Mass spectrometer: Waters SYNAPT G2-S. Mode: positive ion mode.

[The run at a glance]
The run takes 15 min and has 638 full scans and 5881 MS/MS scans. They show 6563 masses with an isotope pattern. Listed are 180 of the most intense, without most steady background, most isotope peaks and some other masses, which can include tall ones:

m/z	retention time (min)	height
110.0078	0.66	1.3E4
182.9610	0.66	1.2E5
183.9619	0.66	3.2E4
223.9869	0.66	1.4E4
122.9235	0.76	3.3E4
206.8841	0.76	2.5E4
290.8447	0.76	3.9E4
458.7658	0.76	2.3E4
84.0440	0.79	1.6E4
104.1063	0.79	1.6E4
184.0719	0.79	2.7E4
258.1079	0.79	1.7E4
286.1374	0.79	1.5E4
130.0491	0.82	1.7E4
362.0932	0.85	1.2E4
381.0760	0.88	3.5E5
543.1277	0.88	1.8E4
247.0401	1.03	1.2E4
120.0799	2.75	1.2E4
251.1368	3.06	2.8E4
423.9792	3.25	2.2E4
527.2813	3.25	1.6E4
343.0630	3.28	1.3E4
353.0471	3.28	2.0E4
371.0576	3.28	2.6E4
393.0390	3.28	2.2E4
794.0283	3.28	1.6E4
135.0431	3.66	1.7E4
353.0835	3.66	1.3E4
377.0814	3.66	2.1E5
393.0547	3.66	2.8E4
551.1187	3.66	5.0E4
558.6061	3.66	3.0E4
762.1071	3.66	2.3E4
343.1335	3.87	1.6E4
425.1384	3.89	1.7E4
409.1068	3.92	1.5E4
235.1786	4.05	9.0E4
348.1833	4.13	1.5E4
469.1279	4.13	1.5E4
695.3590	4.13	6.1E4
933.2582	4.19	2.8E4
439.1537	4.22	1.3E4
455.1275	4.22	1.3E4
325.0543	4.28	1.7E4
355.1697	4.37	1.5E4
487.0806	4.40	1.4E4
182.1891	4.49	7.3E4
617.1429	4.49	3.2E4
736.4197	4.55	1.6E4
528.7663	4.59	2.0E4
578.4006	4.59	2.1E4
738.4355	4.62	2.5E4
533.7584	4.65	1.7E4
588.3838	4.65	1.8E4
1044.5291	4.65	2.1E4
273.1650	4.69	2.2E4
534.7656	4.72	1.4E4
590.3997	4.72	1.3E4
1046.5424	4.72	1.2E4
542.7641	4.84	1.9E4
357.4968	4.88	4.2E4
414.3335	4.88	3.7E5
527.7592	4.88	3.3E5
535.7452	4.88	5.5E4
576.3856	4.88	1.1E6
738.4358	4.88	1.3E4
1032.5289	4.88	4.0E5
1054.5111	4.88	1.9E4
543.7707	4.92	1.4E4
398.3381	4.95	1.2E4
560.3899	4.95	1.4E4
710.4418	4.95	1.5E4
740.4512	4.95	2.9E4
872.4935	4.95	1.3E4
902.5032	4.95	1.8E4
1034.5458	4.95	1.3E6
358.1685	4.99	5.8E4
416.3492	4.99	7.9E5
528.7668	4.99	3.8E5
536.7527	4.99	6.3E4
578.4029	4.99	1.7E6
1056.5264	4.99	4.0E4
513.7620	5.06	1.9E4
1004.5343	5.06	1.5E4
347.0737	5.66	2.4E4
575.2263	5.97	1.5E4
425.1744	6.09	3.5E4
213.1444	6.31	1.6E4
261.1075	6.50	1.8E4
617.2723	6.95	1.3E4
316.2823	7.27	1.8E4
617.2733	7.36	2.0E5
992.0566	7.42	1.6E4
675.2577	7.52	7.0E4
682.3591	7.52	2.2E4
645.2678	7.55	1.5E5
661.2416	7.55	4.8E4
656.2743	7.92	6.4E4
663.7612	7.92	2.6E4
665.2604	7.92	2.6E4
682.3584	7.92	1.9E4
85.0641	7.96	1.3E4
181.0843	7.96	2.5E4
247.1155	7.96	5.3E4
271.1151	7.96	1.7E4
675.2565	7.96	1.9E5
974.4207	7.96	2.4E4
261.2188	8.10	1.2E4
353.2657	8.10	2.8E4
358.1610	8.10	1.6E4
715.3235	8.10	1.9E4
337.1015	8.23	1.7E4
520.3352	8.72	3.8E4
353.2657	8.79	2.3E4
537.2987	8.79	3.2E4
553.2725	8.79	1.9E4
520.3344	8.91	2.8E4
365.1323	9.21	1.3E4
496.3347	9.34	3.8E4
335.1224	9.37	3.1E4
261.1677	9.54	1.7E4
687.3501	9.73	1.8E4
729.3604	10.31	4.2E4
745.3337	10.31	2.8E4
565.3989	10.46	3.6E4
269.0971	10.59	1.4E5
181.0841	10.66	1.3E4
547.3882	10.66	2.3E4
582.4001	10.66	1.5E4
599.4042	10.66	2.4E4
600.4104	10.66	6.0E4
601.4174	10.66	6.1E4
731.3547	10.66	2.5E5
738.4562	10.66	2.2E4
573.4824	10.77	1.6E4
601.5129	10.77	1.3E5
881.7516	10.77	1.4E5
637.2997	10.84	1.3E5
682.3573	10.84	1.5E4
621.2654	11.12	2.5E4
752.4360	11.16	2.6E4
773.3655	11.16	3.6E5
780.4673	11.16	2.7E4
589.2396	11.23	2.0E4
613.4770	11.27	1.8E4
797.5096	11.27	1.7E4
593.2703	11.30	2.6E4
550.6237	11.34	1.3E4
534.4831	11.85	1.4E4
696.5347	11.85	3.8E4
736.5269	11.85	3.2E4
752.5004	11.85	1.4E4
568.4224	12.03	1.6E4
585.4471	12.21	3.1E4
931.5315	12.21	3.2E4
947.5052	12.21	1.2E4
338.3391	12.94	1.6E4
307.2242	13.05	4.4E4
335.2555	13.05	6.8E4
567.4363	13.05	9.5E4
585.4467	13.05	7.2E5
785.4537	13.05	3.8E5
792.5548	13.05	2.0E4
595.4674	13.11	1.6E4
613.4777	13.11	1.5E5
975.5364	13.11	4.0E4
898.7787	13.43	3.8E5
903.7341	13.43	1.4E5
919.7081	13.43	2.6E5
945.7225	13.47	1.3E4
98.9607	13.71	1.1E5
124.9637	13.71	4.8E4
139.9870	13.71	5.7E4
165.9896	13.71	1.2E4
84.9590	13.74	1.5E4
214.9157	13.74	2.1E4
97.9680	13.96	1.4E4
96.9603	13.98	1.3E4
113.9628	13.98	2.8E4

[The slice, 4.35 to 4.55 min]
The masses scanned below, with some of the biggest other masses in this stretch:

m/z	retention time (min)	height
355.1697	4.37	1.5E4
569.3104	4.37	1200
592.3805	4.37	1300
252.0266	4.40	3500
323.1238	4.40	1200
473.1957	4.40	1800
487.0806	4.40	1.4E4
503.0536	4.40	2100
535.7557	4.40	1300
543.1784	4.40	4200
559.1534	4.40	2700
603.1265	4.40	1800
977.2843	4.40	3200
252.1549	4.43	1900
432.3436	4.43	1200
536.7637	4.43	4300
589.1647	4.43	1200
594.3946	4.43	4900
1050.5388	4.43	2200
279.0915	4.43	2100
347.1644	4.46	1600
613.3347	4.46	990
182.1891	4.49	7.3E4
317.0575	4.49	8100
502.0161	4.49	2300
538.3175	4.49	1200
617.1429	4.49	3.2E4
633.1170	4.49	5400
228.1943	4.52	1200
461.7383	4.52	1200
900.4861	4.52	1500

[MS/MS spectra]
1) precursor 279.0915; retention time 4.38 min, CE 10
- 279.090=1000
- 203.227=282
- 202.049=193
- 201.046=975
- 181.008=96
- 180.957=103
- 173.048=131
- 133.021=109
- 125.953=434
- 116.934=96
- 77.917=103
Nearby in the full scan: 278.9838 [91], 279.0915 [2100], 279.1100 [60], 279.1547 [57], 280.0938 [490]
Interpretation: [M+H]+ of C18H15OP; best candidate, uncertain: Triphenylphosphine oxide, O=P(c1ccccc1)(c1ccccc1)c1ccccc1.

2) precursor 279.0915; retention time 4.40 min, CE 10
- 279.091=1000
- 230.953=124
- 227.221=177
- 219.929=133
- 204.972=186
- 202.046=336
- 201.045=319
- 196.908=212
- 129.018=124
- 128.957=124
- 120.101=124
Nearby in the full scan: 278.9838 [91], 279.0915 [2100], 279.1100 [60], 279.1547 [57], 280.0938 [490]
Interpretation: Tentative composition C18H16OP+. Much of the strong signal is not assigned to this ion.

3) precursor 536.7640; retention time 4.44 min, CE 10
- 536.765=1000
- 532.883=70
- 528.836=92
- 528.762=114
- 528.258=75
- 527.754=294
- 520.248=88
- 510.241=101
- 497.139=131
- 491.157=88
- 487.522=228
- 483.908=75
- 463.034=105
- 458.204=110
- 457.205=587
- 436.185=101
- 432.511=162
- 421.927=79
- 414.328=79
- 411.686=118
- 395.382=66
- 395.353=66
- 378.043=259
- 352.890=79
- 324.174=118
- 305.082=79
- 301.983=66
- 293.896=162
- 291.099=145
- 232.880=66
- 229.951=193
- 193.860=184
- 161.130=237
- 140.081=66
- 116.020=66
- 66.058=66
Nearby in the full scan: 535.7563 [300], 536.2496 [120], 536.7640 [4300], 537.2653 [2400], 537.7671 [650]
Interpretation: Likely multiply charged ion. Another ion of the same compound would help confirm this. Estimated probability 0.90.

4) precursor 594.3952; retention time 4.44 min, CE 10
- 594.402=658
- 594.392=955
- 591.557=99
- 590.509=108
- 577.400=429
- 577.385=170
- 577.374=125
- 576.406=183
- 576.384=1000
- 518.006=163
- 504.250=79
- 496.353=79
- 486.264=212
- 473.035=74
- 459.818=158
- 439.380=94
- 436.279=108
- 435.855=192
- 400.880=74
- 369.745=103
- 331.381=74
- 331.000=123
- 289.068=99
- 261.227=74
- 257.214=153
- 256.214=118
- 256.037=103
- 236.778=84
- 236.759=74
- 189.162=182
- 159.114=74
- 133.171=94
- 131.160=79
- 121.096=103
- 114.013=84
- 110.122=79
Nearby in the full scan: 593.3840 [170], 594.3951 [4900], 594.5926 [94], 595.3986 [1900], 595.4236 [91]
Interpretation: Tentative composition C33H56NO8+.

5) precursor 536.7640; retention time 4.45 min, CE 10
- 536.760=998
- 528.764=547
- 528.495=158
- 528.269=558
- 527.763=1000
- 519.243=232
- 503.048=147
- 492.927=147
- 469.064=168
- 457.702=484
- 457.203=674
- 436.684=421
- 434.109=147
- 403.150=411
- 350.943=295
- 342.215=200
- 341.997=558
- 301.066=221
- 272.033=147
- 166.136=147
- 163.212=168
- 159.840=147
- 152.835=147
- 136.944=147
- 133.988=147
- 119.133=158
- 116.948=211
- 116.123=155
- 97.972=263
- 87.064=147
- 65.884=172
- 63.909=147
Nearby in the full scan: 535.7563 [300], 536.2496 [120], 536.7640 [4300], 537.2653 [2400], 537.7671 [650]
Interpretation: Likely multiply charged ion. Another ion of the same compound would help confirm this. Estimated probability 0.90.

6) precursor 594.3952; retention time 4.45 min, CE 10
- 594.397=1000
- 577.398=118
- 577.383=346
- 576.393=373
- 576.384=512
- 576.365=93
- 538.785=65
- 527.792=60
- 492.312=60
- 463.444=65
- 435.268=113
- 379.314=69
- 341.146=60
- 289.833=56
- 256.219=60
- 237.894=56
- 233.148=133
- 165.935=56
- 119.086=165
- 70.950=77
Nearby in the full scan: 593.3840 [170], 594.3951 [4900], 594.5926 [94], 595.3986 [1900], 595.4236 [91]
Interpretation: The ion is C33H56NO8+. This scan alone may not settle the call.

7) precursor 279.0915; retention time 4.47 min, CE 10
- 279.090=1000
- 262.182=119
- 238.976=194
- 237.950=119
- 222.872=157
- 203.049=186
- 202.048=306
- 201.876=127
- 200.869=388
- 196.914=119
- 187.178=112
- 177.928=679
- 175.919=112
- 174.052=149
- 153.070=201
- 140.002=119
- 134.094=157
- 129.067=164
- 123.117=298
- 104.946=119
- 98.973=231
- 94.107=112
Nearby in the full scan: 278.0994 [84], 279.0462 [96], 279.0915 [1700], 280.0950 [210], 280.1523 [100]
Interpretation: The ion is C18H16OP+. This scan alone may not settle the call. Much of the strong signal is not assigned to this ion.

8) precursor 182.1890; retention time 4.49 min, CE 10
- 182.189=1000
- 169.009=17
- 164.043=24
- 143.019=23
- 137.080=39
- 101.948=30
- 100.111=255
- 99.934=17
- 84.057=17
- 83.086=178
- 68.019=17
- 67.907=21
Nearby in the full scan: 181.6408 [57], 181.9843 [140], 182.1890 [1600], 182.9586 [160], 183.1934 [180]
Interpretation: The ion is C12H24N+. Estimated probability 1.00.
Annotated peaks:
83.086 = C6H11+ (C6H13N lost)
100.111 = C6H14N+ (C6H10 lost)
182.189 = C12H24N+ (precursor)

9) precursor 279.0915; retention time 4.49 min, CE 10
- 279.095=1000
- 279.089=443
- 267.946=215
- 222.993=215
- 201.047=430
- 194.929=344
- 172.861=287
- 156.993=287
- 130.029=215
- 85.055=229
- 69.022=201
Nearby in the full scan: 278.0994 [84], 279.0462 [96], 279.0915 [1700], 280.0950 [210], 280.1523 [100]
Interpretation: [M+H]+ of C18H15OP; best candidate, uncertain: Triphenylphosphine oxide, O=P(c1ccccc1)(c1ccccc1)c1ccccc1. Much of the strong signal is not assigned to this ion.

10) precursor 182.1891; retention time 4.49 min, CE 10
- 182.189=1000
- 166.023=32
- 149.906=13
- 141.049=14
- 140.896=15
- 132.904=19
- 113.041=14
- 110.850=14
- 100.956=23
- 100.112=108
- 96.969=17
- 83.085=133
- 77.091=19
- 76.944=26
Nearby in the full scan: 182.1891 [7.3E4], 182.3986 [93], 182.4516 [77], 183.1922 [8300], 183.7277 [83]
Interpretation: The ion is C12H24N+. This scan alone may not settle the call. Estimated probability 0.98.
Annotated peaks:
83.085 = C6H11+ (C6H13N lost)
100.112 = C6H14N+ (C6H10 lost)
182.189 = C12H24N+ (precursor)

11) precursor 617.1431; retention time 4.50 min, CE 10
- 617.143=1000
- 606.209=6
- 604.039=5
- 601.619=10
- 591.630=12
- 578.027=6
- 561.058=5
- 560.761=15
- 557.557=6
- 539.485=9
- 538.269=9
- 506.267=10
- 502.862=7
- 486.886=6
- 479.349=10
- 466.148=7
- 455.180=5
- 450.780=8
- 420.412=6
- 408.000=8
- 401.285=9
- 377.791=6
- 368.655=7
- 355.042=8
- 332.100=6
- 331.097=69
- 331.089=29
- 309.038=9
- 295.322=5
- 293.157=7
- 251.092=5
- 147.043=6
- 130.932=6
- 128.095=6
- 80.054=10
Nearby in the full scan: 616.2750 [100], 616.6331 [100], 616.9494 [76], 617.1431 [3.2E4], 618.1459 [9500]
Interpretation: Tentatively kaempferol-3-O-rutinoside, CC1OC(OCC2OC(Oc3c(-c4ccc(O)cc4)oc4cc(O)cc(O)c4c3=O)C(O)C(O)C2O)C(O)C(O)C1O or a related isomer (C27H30O15, [M+Na]+).

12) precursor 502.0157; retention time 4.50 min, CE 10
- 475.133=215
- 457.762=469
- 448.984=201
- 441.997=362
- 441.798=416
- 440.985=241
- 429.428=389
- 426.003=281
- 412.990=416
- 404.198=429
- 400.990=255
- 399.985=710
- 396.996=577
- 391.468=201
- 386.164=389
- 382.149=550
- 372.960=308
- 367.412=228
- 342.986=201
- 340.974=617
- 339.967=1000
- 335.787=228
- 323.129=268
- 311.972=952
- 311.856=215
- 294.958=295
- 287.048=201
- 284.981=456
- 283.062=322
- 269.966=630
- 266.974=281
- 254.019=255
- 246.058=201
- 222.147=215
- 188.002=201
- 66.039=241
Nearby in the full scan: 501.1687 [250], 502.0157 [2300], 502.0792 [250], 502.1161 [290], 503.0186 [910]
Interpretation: Precursor loses C2H4O2 to 441.997, C6H10O5 to 339.967.

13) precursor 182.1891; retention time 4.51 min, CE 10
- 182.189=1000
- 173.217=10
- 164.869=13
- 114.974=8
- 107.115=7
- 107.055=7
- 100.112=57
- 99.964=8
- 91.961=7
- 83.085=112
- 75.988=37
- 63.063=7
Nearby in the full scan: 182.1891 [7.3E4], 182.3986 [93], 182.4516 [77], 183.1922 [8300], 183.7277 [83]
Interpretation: The ion is C12H24N+. Estimated probability 1.00.
Annotated peaks:
83.085 = C6H11+ (C6H13N lost)
100.112 = C6H14N+ (C6H10 lost)
182.189 = C12H24N+ (precursor)

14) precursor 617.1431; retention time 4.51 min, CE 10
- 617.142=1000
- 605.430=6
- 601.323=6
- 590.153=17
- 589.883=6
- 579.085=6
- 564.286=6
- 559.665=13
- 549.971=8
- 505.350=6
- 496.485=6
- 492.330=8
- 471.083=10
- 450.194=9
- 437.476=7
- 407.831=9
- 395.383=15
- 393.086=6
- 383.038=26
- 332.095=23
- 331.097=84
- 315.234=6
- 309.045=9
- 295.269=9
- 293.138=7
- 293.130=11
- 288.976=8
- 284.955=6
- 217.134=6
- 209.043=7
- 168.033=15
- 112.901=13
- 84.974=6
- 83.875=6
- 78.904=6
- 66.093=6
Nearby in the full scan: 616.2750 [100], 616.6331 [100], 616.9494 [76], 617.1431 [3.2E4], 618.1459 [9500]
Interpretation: Tentatively kaempferol-3-O-rutinoside, CC1OC(OCC2OC(Oc3c(-c4ccc(O)cc4)oc4cc(O)cc(O)c4c3=O)C(O)C(O)C2O)C(O)C(O)C1O or a related isomer (C27H30O15, [M+Na]+). Estimated probability 0.56. Likely class: Flavonoids.
Annotated peaks:
209.043 = C10H9O5+
293.138 = C16H21O5+
309.045 = C10H13O11+
393.086 = C11H21O15+
617.142 = C27H30NaO15+ (precursor)

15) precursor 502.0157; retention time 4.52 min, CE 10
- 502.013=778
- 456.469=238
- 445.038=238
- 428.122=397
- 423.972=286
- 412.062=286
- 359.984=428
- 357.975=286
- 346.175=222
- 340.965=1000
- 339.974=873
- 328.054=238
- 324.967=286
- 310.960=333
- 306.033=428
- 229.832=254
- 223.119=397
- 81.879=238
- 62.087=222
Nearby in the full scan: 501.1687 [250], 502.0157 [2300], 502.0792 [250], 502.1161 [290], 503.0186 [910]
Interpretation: Precursor loses C6H6 to 423.972.

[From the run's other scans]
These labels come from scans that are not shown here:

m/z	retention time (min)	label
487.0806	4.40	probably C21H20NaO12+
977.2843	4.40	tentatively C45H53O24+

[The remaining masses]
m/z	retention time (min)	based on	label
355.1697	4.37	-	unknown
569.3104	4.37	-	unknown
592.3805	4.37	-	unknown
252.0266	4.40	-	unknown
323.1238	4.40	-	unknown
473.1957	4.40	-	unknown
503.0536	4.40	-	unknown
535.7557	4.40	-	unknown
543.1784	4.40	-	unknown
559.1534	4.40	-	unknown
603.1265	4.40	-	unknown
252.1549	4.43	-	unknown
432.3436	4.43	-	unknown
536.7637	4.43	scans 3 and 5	probably a multiply charged ion
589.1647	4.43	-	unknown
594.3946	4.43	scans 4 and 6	tentatively C33H56NO8+
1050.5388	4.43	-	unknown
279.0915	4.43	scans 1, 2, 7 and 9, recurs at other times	tentatively Triphenylphosphine oxide, C18H15OP [M+H]+, usually a lab contaminant (perhaps background, or a peak's tail)
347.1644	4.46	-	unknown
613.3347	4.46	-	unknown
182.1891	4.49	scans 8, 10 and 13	C12H24N+
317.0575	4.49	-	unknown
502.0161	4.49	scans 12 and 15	unknown
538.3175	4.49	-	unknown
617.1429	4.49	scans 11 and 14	tentatively kaempferol-3-O-rutinoside or an isomer, C27H30O15 [M+Na]+
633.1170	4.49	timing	probably [M+K]+ of the molecule that gives 617.1429 (tentatively kaempferol-3-O-rutinoside or an isomer)
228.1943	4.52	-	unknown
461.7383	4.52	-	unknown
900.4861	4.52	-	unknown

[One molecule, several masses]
- At 4.49 min, 2 masses probably come from one molecule, tentatively kaempferol-3-O-rutinoside or an isomer (C27H30O15): 617.1429 [M+Na]+ and 633.1170 [M+K]+.